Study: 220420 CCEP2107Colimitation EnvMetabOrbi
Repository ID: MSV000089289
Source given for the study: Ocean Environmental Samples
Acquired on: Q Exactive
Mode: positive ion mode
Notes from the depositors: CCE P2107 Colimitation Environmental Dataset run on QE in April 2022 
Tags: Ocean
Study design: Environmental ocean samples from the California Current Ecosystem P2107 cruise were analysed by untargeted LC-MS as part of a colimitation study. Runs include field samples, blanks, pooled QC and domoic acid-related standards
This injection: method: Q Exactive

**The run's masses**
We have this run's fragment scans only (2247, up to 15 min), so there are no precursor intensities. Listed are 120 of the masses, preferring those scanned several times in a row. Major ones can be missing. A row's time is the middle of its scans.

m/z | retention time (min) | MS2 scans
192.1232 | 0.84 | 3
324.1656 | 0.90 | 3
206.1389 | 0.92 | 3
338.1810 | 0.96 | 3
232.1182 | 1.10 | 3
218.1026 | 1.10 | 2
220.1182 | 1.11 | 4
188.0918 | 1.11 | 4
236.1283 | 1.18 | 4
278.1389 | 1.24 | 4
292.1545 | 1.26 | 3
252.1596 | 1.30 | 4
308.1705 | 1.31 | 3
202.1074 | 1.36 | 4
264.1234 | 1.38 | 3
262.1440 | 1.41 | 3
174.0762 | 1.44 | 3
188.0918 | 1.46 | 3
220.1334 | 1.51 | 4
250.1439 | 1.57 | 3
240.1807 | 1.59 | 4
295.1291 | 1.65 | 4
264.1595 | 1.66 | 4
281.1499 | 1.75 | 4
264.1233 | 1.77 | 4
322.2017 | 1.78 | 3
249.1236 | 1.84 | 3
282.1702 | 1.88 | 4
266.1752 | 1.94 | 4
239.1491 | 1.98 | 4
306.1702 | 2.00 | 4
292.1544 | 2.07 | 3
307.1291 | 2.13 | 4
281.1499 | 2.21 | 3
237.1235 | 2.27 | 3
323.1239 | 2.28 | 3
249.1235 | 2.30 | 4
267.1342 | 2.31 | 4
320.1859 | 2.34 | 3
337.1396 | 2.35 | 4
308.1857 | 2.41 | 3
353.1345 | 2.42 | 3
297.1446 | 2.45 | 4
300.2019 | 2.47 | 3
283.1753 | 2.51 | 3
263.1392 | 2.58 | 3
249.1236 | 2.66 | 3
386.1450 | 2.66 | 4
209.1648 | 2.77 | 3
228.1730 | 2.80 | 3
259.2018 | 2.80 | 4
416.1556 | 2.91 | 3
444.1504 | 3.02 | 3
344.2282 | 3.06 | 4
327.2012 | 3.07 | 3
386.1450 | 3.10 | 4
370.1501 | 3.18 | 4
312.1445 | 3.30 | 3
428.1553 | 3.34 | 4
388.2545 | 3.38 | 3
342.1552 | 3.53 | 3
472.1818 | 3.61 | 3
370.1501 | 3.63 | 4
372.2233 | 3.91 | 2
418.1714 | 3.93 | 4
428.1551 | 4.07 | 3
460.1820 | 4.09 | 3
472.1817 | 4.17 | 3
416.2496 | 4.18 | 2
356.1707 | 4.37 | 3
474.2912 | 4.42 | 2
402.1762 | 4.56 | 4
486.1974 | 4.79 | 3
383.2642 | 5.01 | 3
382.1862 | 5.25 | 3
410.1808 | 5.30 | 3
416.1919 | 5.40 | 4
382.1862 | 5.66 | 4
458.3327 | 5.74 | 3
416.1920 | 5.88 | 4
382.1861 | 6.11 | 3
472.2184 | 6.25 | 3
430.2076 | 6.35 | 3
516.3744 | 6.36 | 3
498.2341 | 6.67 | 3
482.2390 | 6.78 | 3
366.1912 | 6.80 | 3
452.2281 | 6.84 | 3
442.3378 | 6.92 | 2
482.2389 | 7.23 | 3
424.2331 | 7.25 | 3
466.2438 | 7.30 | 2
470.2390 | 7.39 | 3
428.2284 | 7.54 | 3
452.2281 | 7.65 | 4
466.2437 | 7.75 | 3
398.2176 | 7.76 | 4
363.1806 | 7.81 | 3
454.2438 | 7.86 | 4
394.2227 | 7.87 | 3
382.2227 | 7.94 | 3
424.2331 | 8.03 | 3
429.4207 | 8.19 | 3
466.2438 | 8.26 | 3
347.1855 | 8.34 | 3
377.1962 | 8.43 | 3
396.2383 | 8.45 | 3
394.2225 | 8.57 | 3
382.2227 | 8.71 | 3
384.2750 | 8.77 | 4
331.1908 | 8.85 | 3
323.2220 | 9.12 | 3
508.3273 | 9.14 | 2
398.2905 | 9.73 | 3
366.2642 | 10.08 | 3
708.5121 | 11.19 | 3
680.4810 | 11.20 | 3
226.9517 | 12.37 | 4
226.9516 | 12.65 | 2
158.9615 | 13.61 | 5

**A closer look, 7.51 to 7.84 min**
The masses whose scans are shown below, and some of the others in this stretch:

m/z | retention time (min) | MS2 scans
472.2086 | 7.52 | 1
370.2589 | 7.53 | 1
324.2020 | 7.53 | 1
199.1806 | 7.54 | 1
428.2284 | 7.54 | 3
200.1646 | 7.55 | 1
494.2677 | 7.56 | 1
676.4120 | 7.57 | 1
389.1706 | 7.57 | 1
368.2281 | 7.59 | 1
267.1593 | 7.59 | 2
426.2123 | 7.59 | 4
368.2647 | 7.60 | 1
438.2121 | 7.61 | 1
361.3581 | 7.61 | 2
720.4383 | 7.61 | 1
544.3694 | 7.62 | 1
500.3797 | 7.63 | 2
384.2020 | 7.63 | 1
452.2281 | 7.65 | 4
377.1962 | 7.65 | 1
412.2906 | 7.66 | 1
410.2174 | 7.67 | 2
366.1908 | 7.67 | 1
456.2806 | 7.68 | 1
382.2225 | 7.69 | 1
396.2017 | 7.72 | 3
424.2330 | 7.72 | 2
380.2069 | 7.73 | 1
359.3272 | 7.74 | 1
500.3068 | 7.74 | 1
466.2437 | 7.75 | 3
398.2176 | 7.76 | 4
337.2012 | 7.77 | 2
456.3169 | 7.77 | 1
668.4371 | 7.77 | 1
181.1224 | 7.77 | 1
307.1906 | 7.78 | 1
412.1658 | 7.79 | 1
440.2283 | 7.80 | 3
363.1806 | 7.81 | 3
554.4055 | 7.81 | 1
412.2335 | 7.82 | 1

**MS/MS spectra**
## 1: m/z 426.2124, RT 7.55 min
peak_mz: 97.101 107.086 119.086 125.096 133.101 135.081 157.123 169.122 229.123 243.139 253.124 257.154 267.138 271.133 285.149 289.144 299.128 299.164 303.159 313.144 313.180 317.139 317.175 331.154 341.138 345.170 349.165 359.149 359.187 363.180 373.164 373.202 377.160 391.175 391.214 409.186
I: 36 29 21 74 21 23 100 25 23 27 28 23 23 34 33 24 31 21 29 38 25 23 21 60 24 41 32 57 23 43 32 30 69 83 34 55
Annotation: Ion C21H32NO8+, likely [M+NH4]+ of C21H28O8; structure open.
Annotated peaks:
409.186 = C21H29O8+ (NH3 lost)
391.175 = C21H27O7+ (H2O + NH3 lost)
377.160 = C20H25O7+
373.164 = C21H25O6+ (2 H2O + NH3 lost)
363.180 = C20H27O6+ (CH5NO2 lost)
359.149 = C20H23O6+
349.165 = C19H25O6+ (C2H7NO2 lost)
345.170 = C20H25O5+
341.138 = C20H21O5+
331.154 = C19H23O5+
317.175 = C19H25O4+
317.139 = C18H21O5+
313.180 = C20H25O3+
313.144 = C19H21O4+
303.159 = C18H23O4+
299.164 = C19H23O3+
299.128 = C18H19O4+
289.144 = C17H21O4+
285.149 = C18H21O3+
267.138 = C18H19O2+
257.154 = C17H21O2+
229.123 = C15H17O2+
169.122 = C10H17O2+
157.123 = C9H17O2+
135.081 = C9H11O+
133.101 = C10H13+
125.096 = C8H13O+
119.086 = C9H11+
107.086 = C8H11+
97.101 = C7H13+

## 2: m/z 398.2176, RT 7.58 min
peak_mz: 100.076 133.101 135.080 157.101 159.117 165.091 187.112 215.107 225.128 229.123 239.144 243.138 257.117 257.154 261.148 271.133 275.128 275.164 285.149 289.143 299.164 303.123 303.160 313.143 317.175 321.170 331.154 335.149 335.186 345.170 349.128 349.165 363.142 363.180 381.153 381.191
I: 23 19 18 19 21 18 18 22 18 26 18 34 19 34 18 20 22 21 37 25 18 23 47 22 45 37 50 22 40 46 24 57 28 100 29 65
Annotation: The ion is C20H32NO7+.
Annotated peaks:
381.191 = C20H29O7+ (NH3 lost)
363.180 = C20H27O6+ (H2O + NH3 lost)
349.165 = C19H25O6+
345.170 = C20H25O5+ (2 H2O + NH3 lost)
335.186 = C19H27O5+ (CH5NO2 lost)
335.149 = C18H23O6+
331.154 = C19H23O5+
321.170 = C18H25O5+ (C2H7NO2 lost)
317.175 = C19H25O4+
313.143 = C19H21O4+
303.160 = C18H23O4+
303.123 = C17H19O5+
299.164 = C19H23O3+
289.143 = C17H21O4+
285.149 = C18H21O3+
275.164 = C17H23O3+
271.133 = C17H19O3+
261.148 = C16H21O3+
257.154 = C17H21O2+
239.144 = C17H19O+
215.107 = C14H15O2+
187.112 = C13H15O+
165.091 = C10H13O2+
159.117 = C12H15+
157.101 = C12H13+
135.080 = C9H11O+
133.101 = C10H13+

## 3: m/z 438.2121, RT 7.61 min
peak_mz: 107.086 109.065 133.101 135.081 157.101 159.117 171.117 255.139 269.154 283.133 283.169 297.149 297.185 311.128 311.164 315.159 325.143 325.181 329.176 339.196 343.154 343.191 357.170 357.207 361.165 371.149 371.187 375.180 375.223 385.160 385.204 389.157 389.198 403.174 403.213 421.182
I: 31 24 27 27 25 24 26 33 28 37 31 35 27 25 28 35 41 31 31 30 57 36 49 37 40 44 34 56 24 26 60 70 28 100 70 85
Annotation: Ion C22H32NO8+, likely [M+NH4]+ of C22H28O8; structure open. Class: Prenol lipids.
Annotated peaks:
403.174 = C22H27O7+ (H2O + NH3 lost)
375.180 = C21H27O6+ (CH5NO2 lost)
371.149 = C21H23O6+
361.165 = C20H25O6+ (C2H7NO2 lost)
357.170 = C21H25O5+
343.191 = C21H27O4+ (CH5NO4 lost)
343.154 = C20H23O5+
329.176 = C20H25O4+
325.181 = C21H25O3+
325.143 = C20H21O4+
315.159 = C19H23O4+
311.164 = C20H23O3+
311.128 = C19H19O4+
297.185 = C20H25O2+
297.149 = C19H21O3+
283.169 = C19H23O2+
269.154 = C18H21O2+
255.139 = C17H19O2+
171.117 = C13H15+
159.117 = C12H15+
157.101 = C12H13+
135.081 = C9H11O+
133.101 = C10H13+
109.065 = C7H9O+
107.086 = C8H11+

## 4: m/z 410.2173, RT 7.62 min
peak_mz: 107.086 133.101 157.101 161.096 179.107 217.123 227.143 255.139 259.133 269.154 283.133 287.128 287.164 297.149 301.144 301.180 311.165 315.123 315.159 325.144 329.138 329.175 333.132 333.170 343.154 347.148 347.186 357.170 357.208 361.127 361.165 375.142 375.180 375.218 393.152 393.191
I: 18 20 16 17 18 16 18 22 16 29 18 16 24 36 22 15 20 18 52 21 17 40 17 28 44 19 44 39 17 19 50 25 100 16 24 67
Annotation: Ion C21H32NO7+, likely [M+NH4]+ of C21H28O7; structure open.
Annotated peaks:
393.191 = C21H29O7+ (NH3 lost)
375.180 = C21H27O6+ (H2O + NH3 lost)
361.165 = C20H25O6+
357.170 = C21H25O5+ (2 H2O + NH3 lost)
347.186 = C20H27O5+ (CH5NO2 lost)
343.154 = C20H23O5+
333.170 = C19H25O5+ (C2H7NO2 lost)
329.175 = C20H25O4+
329.138 = C19H21O5+
325.144 = C20H21O4+
315.159 = C19H23O4+
315.123 = C18H19O5+
311.165 = C20H23O3+
301.180 = C19H25O3+
301.144 = C18H21O4+
297.149 = C19H21O3+
287.164 = C18H23O3+
283.133 = C18H19O3+
269.154 = C18H21O2+
259.133 = C16H19O3+
227.143 = C16H19O+
217.123 = C14H17O2+
179.107 = C11H15O2+
161.096 = C11H13O+
157.101 = C12H13+
133.101 = C10H13+
107.086 = C8H11+

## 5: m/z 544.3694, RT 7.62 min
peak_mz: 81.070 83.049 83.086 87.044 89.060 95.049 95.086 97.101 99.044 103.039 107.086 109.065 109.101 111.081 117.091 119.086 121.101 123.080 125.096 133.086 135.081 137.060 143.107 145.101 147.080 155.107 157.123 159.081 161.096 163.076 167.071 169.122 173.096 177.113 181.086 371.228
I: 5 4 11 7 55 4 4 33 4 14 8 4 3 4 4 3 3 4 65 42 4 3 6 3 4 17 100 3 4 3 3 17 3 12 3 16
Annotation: Ion C25H54NO11+, likely [M+NH4]+ of C25H50O11; structure open.
Annotated peaks:
371.228 = C16H35O9+
177.113 = C8H17O4+
169.122 = C10H17O2+
161.096 = C11H13O+
157.123 = C9H17O2+
155.107 = C9H15O2+
143.107 = C8H15O2+
133.086 = C6H13O3+
125.096 = C8H13O+
117.091 = C6H13O2+
107.086 = C8H11+
103.039 = C4H7O3+
99.044 = C5H7O2+
97.101 = C7H13+
95.049 = C6H7O+
89.060 = C4H9O2+
87.044 = C4H7O2+
83.086 = C6H11+
83.049 = C5H7O+
81.070 = C6H9+

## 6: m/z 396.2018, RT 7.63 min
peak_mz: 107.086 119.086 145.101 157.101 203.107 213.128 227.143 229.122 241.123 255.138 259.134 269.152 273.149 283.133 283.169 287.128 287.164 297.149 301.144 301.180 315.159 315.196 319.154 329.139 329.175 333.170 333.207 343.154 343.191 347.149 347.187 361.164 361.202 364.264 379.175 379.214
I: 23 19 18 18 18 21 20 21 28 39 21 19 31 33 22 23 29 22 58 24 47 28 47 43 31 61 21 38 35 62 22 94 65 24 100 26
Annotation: Ion C20H30NO7+, likely [M+NH4]+ of C20H26O7; structure open.
Annotated peaks:
379.175 = C20H27O7+ (NH3 lost)
361.164 = C20H25O6+ (H2O + NH3 lost)
347.149 = C19H23O6+
343.154 = C20H23O5+ (2 H2O + NH3 lost)
333.170 = C19H25O5+ (CH5NO2 lost)
329.139 = C19H21O5+
319.154 = C18H23O5+ (C2H7NO2 lost)
315.159 = C19H23O4+
301.180 = C19H25O3+ (CH5NO4 lost)
301.144 = C18H21O4+
297.149 = C19H21O3+
287.164 = C18H23O3+
287.128 = C17H19O4+
283.169 = C19H23O2+
283.133 = C18H19O3+
273.149 = C17H21O3+
259.134 = C16H19O3+
255.138 = C17H19O2+
229.122 = C15H17O2+
227.143 = C16H19O+
213.128 = C15H17O+
203.107 = C13H15O2+
157.101 = C12H13+
145.101 = C11H13+
119.086 = C9H11+
107.086 = C8H11+

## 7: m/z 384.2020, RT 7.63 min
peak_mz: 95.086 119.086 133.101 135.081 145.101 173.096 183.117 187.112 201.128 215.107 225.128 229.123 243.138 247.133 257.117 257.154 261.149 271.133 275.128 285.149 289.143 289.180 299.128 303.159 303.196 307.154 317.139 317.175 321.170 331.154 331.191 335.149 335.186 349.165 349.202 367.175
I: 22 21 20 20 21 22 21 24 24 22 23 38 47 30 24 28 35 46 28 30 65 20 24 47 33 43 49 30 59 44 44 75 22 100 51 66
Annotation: Ion C19H30NO7+, likely [M+NH4]+ of C19H26O7; structure open.
Annotated peaks:
367.175 = C19H27O7+ (NH3 lost)
349.165 = C19H25O6+ (H2O + NH3 lost)
335.149 = C18H23O6+
331.154 = C19H23O5+ (2 H2O + NH3 lost)
321.170 = C18H25O5+ (CH5NO2 lost)
317.139 = C18H21O5+
307.154 = C17H23O5+ (C2H7NO2 lost)
303.159 = C18H23O4+
299.128 = C18H19O4+
289.180 = C18H25O3+ (CH5NO4 lost)
289.143 = C17H21O4+
285.149 = C18H21O3+
275.128 = C16H19O4+
271.133 = C17H19O3+
261.149 = C16H21O3+
257.154 = C17H21O2+
257.117 = C16H17O3+
247.133 = C15H19O3+
243.138 = C16H19O2+
225.128 = C16H17O+
201.128 = C14H17O+
187.112 = C13H15O+
183.117 = C14H15+
173.096 = C12H13O+
145.101 = C11H13+
135.081 = C9H11O+
133.101 = C10H13+
119.086 = C9H11+
95.086 = C7H11+

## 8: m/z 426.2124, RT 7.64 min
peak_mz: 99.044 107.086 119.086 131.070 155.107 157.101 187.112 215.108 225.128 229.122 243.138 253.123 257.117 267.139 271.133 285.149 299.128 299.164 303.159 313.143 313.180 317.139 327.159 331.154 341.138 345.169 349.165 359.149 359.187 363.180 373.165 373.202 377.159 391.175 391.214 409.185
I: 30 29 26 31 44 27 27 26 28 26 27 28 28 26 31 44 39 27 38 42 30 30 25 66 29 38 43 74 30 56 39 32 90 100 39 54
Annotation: Ion C21H32NO8+, likely [M+NH4]+ of C21H28O8; structure open.
Annotated peaks:
391.175 = C21H27O7+ (H2O + NH3 lost)
377.159 = C20H25O7+
373.165 = C21H25O6+ (2 H2O + NH3 lost)
363.180 = C20H27O6+ (CH5NO2 lost)
359.149 = C20H23O6+
349.165 = C19H25O6+ (C2H7NO2 lost)
345.169 = C20H25O5+
341.138 = C20H21O5+
331.154 = C19H23O5+
327.159 = C20H23O4+
317.139 = C18H21O5+
313.180 = C20H25O3+
313.143 = C19H21O4+
303.159 = C18H23O4+
299.164 = C19H23O3+
299.128 = C18H19O4+
285.149 = C18H21O3+
267.139 = C18H19O2+
243.138 = C16H19O2+
229.122 = C15H17O2+
225.128 = C16H17O+
215.108 = C14H15O2+
187.112 = C13H15O+
157.101 = C12H13+
155.107 = C9H15O2+
131.070 = C6H11O3+
119.086 = C9H11+
107.086 = C8H11+
99.044 = C5H7O2+

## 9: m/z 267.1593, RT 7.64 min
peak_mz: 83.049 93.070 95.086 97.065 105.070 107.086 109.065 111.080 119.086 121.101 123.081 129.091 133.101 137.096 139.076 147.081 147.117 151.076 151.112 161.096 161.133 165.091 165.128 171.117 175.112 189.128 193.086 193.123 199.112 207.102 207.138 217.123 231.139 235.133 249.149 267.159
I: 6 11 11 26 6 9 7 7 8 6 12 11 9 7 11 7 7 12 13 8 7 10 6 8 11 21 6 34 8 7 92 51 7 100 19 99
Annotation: The ion is C15H23O4+.
Annotated peaks:
267.159 = precursor
249.149 = C15H21O3+ (H2O lost)
235.133 = C14H19O3+ (CH4O lost)
231.139 = C15H19O2+ (2 H2O lost)
217.123 = C14H17O2+
207.138 = C13H19O2+ (C2H4O2 lost)
207.102 = C12H15O3+ (C3H8O lost)
199.112 = C14H15O+
193.123 = C12H17O2+ (C3H6O2 lost)
193.086 = C11H13O3+ (C4H10O lost)
189.128 = C13H17O+ (C2H6O3 lost)
175.112 = C12H15O+ (C3H8O3 lost)
171.117 = C13H15+
165.128 = C11H17O+
165.091 = C10H13O2+
161.133 = C12H17+
161.096 = C11H13O+
151.112 = C10H15O+
151.076 = C9H11O2+
147.117 = C11H15+
147.081 = C10H11O+
139.076 = C8H11O2+
137.096 = C9H13O+
133.101 = C10H13+
129.091 = C7H13O2+
123.081 = C8H11O+
121.101 = C9H13+
119.086 = C9H11+
111.080 = C7H11O+
109.065 = C7H9O+
107.086 = C8H11+
105.070 = C8H9+
97.065 = C6H9O+
95.086 = C7H11+
93.070 = C7H9+
83.049 = C5H7O+

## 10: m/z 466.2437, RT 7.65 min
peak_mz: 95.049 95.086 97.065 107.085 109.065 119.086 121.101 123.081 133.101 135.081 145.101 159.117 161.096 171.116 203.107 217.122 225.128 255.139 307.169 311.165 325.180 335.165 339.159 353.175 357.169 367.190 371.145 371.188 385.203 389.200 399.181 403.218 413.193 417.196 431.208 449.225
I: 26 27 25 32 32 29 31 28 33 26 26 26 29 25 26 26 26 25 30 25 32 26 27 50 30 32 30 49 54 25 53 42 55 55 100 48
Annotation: Ion C24H36NO8+, likely [M+NH4]+ of C24H32O8; structure open.
Annotated peaks:
431.208 = C24H31O7+ (H2O + NH3 lost)
399.181 = C23H27O6+
367.190 = C23H27O4+
357.169 = C21H25O5+
353.175 = C22H25O4+
339.159 = C21H23O4+
335.165 = C22H23O3+
325.180 = C21H25O3+
307.169 = C21H23O2+
255.139 = C17H19O2+
225.128 = C16H17O+
217.122 = C14H17O2+
203.107 = C13H15O2+
171.116 = C13H15+
161.096 = C11H13O+
159.117 = C12H15+
145.101 = C11H13+
135.081 = C9H11O+
133.101 = C10H13+
123.081 = C8H11O+
121.101 = C9H13+
119.086 = C9H11+
109.065 = C7H9O+
107.085 = C8H11+
97.065 = C6H9O+
95.086 = C7H11+
95.049 = C6H7O+

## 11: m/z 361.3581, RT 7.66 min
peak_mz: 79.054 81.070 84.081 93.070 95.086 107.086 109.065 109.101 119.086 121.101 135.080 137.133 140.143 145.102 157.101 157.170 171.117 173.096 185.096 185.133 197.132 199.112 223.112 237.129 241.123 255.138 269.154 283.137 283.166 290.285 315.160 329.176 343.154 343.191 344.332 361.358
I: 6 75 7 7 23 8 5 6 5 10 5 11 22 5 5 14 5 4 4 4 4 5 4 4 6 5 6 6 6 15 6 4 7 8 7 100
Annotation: Ion C24H45N2+, likely [M+H]+ of C24H44N2; structure open.
Annotated peaks:
361.358 = precursor
344.332 = C24H42N+ (NH3 lost)
290.285 = C20H36N+ (C4H9N lost)
185.133 = C14H17+
171.117 = C13H15+
157.170 = C9H21N2+
157.101 = C12H13+
145.102 = C11H13+
140.143 = C9H18N+
137.133 = C10H17+
121.101 = C9H13+
119.086 = C9H11+
109.101 = C8H13+
107.086 = C8H11+
95.086 = C7H11+
93.070 = C7H9+
84.081 = C5H10N+
81.070 = C6H9+
79.054 = C6H7+

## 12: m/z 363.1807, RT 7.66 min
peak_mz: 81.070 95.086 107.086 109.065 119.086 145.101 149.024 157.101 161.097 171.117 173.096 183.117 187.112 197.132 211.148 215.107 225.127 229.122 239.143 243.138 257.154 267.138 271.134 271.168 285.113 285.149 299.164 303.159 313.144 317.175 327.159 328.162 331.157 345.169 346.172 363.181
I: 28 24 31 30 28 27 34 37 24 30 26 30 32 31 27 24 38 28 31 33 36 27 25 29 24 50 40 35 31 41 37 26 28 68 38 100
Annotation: The ion is C20H27O6+.
Annotated peaks:
363.181 = precursor
345.169 = C20H25O5+ (H2O lost)
327.159 = C20H23O4+ (2 H2O lost)
317.175 = C19H25O4+ (CH2O2 lost)
313.144 = C19H21O4+
303.159 = C18H23O4+ (C2H4O2 lost)
299.164 = C19H23O3+ (CH2O2 + H2O lost)
285.149 = C18H21O3+ (C2H6O3 lost)
285.113 = C17H17O4+
271.134 = C17H19O3+ (C3H8O3 lost)
267.138 = C18H19O2+
257.154 = C17H21O2+
243.138 = C16H19O2+
239.143 = C17H19O+
229.122 = C15H17O2+
225.127 = C16H17O+
215.107 = C14H15O2+
211.148 = C16H19+
197.132 = C15H17+
187.112 = C13H15O+
183.117 = C14H15+
173.096 = C12H13O+
171.117 = C13H15+
161.097 = C11H13O+
157.101 = C12H13+
149.024 = C8H5O3+
145.101 = C11H13+
119.086 = C9H11+
109.065 = C7H9O+
107.086 = C8H11+
95.086 = C7H11+
81.070 = C6H9+

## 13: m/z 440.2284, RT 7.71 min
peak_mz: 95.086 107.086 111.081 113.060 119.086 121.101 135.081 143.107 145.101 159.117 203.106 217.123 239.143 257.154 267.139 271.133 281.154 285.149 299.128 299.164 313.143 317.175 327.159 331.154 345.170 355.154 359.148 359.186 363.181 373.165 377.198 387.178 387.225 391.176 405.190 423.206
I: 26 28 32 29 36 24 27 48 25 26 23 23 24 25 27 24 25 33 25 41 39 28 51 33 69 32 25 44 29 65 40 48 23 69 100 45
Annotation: The ion is C22H34NO8+.
Annotated peaks:
405.190 = C22H29O7+ (H2O + NH3 lost)
391.176 = C21H27O7+
387.225 = C19H33NO7+•
373.165 = C21H25O6+
363.181 = C20H27O6+ (C2H7NO2 lost)
359.186 = C21H27O5+
359.148 = C20H23O6+
355.154 = C21H23O5+
345.170 = C20H25O5+
331.154 = C19H23O5+
327.159 = C20H23O4+
317.175 = C19H25O4+
313.143 = C19H21O4+
299.164 = C19H23O3+
281.154 = C19H21O2+
257.154 = C17H21O2+
239.143 = C17H19O+
217.123 = C14H17O2+
203.106 = C13H15O2+
159.117 = C12H15+
145.101 = C11H13+
143.107 = C8H15O2+
135.081 = C9H11O+
121.101 = C9H13+
119.086 = C9H11+
113.060 = C6H9O2+
111.081 = C7H11O+
107.086 = C8H11+
95.086 = C7H11+

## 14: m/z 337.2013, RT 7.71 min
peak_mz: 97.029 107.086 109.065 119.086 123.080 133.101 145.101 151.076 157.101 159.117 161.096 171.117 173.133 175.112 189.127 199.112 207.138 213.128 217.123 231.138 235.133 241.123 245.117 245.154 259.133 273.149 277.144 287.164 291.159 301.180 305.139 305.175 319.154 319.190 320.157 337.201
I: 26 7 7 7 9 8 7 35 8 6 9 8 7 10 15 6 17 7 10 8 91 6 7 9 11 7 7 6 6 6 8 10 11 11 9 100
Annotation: The ion is C19H29O5+.
Annotated peaks:
337.201 = precursor
319.190 = C19H27O4+ (H2O lost)
305.175 = C18H25O4+ (CH4O lost)
301.180 = C19H25O3+ (2 H2O lost)
291.159 = C17H23O4+ (C2H6O lost)
287.164 = C18H23O3+
277.144 = C16H21O4+ (C3H8O lost)
273.149 = C17H21O3+
259.133 = C16H19O3+
245.154 = C16H21O2+ (C3H8O3 lost)
241.123 = C16H17O2+
235.133 = C14H19O3+
231.138 = C15H19O2+
217.123 = C14H17O2+
207.138 = C13H19O2+
189.127 = C13H17O+
175.112 = C12H15O+
173.133 = C13H17+
171.117 = C13H15+
161.096 = C11H13O+
159.117 = C12H15+
157.101 = C12H13+
151.076 = C9H11O2+
145.101 = C11H13+
133.101 = C10H13+
123.080 = C8H11O+
119.086 = C9H11+
109.065 = C7H9O+
107.086 = C8H11+
97.029 = C5H5O2+

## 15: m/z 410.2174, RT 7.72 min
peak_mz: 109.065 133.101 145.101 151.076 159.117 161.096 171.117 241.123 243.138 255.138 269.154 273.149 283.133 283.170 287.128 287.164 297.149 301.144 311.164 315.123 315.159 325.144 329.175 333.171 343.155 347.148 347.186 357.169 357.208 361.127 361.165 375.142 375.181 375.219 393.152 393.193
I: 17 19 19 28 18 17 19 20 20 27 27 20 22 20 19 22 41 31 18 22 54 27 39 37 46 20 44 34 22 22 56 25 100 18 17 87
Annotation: Ion C21H32NO7+, likely [M+NH4]+ of C21H28O7; structure open.
Annotated peaks:
375.181 = C21H27O6+ (H2O + NH3 lost)
361.165 = C20H25O6+
357.169 = C21H25O5+ (2 H2O + NH3 lost)
347.186 = C20H27O5+ (CH5NO2 lost)
343.155 = C20H23O5+
333.171 = C19H25O5+ (C2H7NO2 lost)
329.175 = C20H25O4+
325.144 = C20H21O4+
315.159 = C19H23O4+
315.123 = C18H19O5+
311.164 = C20H23O3+
301.144 = C18H21O4+
297.149 = C19H21O3+
287.164 = C18H23O3+
283.170 = C19H23O2+
283.133 = C18H19O3+
273.149 = C17H21O3+
269.154 = C18H21O2+
243.138 = C16H19O2+
171.117 = C13H15+
161.096 = C11H13O+
159.117 = C12H15+
151.076 = C9H11O2+
145.101 = C11H13+
133.101 = C10H13+
109.065 = C7H9O+

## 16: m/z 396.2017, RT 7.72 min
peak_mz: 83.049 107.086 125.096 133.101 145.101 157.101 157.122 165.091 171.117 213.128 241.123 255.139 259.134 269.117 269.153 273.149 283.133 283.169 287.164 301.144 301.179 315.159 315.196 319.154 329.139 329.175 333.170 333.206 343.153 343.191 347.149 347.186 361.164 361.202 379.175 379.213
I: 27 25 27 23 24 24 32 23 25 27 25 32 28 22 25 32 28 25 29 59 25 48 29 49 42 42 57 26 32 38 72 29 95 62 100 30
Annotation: Ion C20H30NO7+, likely [M+NH4]+ of C20H26O7; structure open.
Annotated peaks:
379.175 = C20H27O7+ (NH3 lost)
361.164 = C20H25O6+ (H2O + NH3 lost)
347.149 = C19H23O6+
333.170 = C19H25O5+ (CH5NO2 lost)
329.139 = C19H21O5+
319.154 = C18H23O5+ (C2H7NO2 lost)
315.159 = C19H23O4+
301.144 = C18H21O4+
287.164 = C18H23O3+
283.169 = C19H23O2+
283.133 = C18H19O3+
273.149 = C17H21O3+
269.153 = C18H21O2+
269.117 = C17H17O3+
259.134 = C16H19O3+
255.139 = C17H19O2+
213.128 = C15H17O+
171.117 = C13H15+
165.091 = C10H13O2+
157.122 = C9H17O2+
157.101 = C12H13+
145.101 = C11H13+
133.101 = C10H13+
125.096 = C8H13O+
107.086 = C8H11+
83.049 = C5H7O+

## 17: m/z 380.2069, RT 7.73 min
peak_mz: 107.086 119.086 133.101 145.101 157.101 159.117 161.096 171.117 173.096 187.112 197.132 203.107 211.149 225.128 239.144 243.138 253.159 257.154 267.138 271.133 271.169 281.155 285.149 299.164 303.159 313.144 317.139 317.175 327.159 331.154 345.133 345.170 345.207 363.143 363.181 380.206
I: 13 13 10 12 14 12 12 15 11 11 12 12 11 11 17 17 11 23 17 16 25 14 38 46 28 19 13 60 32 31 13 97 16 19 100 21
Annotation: Ion C20H30NO6+, likely [M+NH4]+ of C20H26O6; structure open.
Annotated peaks:
380.206 = precursor
363.181 = C20H27O6+ (NH3 lost)
345.170 = C20H25O5+ (H2O + NH3 lost)
331.154 = C19H23O5+
327.159 = C20H23O4+ (2 H2O + NH3 lost)
317.175 = C19H25O4+ (CH5NO2 lost)
317.139 = C18H21O5+
313.144 = C19H21O4+
303.159 = C18H23O4+ (C2H7NO2 lost)
299.164 = C19H23O3+
285.149 = C18H21O3+
271.169 = C18H23O2+
271.133 = C17H19O3+
267.138 = C18H19O2+
257.154 = C17H21O2+
253.159 = C18H21O+
243.138 = C16H19O2+
239.144 = C17H19O+
211.149 = C16H19+
203.107 = C13H15O2+
197.132 = C15H17+
187.112 = C13H15O+
173.096 = C12H13O+
171.117 = C13H15+
161.096 = C11H13O+
159.117 = C12H15+
157.101 = C12H13+
145.101 = C11H13+
133.101 = C10H13+
119.086 = C9H11+
107.086 = C8H11+

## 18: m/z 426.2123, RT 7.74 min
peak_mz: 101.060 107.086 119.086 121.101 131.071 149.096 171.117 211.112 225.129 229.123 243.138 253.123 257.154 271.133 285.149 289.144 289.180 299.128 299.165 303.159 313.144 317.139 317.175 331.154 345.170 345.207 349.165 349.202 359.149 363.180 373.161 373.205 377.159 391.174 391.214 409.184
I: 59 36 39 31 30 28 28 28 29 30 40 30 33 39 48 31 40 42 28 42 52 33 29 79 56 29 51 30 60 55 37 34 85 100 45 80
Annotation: Ion C21H32NO8+, likely [M+NH4]+ of C21H28O8; structure open.
Annotated peaks:
391.174 = C21H27O7+ (H2O + NH3 lost)
377.159 = C20H25O7+
363.180 = C20H27O6+ (CH5NO2 lost)
359.149 = C20H23O6+
349.202 = C20H29O5+ (CH3NO3 lost)
349.165 = C19H25O6+ (C2H7NO2 lost)
345.170 = C20H25O5+
331.154 = C19H23O5+
317.175 = C19H25O4+
317.139 = C18H21O5+
313.144 = C19H21O4+
303.159 = C18H23O4+
299.165 = C19H23O3+
299.128 = C18H19O4+
289.180 = C18H25O3+
289.144 = C17H21O4+
285.149 = C18H21O3+
257.154 = C17H21O2+
243.138 = C16H19O2+
229.123 = C15H17O2+
211.112 = C15H15O+
171.117 = C13H15+
149.096 = C10H13O+
131.071 = C6H11O3+
121.101 = C9H13+
119.086 = C9H11+
107.086 = C8H11+
101.060 = C5H9O2+

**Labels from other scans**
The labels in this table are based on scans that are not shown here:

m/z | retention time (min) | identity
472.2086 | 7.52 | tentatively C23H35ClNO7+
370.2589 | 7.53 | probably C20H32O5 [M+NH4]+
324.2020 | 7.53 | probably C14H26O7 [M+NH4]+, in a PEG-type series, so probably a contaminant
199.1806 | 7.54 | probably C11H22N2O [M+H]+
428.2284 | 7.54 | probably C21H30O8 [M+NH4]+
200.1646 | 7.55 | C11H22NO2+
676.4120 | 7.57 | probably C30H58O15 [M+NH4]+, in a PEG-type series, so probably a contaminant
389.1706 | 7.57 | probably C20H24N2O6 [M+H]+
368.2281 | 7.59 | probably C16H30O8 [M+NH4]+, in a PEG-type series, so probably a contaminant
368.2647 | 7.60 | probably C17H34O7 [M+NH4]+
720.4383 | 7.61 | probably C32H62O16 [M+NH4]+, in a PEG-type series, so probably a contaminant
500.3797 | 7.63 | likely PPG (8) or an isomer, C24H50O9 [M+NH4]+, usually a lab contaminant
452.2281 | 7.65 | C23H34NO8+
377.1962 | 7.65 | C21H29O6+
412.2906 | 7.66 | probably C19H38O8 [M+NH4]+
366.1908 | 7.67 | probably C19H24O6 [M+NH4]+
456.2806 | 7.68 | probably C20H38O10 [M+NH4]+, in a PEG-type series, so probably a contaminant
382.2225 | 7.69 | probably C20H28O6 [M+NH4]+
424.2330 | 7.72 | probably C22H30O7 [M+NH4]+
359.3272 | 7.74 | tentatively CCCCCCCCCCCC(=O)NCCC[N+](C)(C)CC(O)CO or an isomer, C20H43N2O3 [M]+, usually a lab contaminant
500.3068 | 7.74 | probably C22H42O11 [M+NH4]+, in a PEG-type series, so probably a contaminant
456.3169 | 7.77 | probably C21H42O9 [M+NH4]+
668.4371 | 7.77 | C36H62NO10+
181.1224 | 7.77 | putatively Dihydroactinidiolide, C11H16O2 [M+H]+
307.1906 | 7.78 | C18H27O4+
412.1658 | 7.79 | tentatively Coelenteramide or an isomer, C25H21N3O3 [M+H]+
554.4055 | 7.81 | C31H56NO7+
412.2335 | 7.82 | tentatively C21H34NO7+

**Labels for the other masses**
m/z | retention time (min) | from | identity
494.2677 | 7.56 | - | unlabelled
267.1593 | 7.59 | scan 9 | C15H23O4+
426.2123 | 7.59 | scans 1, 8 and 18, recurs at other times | probably C21H28O8 [M+NH4]+ (perhaps background, or a peak's tail)
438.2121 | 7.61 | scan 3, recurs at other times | probably C22H28O8 [M+NH4]+ (perhaps background, or a peak's tail)
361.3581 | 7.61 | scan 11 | probably C24H44N2 [M+H]+
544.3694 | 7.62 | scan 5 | probably C25H50O11 [M+NH4]+
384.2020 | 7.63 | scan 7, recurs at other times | probably C19H26O7 [M+NH4]+ (perhaps background, or a peak's tail)
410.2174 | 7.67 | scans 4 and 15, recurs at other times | probably C21H28O7 [M+NH4]+ (perhaps background, or a peak's tail)
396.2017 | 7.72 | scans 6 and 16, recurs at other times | probably C20H26O7 [M+NH4]+ (perhaps background, or a peak's tail)
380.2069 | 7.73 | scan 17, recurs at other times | probably C20H26O6 [M+NH4]+ (perhaps background, or a peak's tail)
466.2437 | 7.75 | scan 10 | probably C24H32O8 [M+NH4]+
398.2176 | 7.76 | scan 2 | C20H32NO7+
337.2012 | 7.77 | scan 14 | C19H29O5+
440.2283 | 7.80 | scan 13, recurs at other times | C22H34NO8+ (perhaps background, or a peak's tail)
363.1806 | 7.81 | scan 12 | C20H27O6+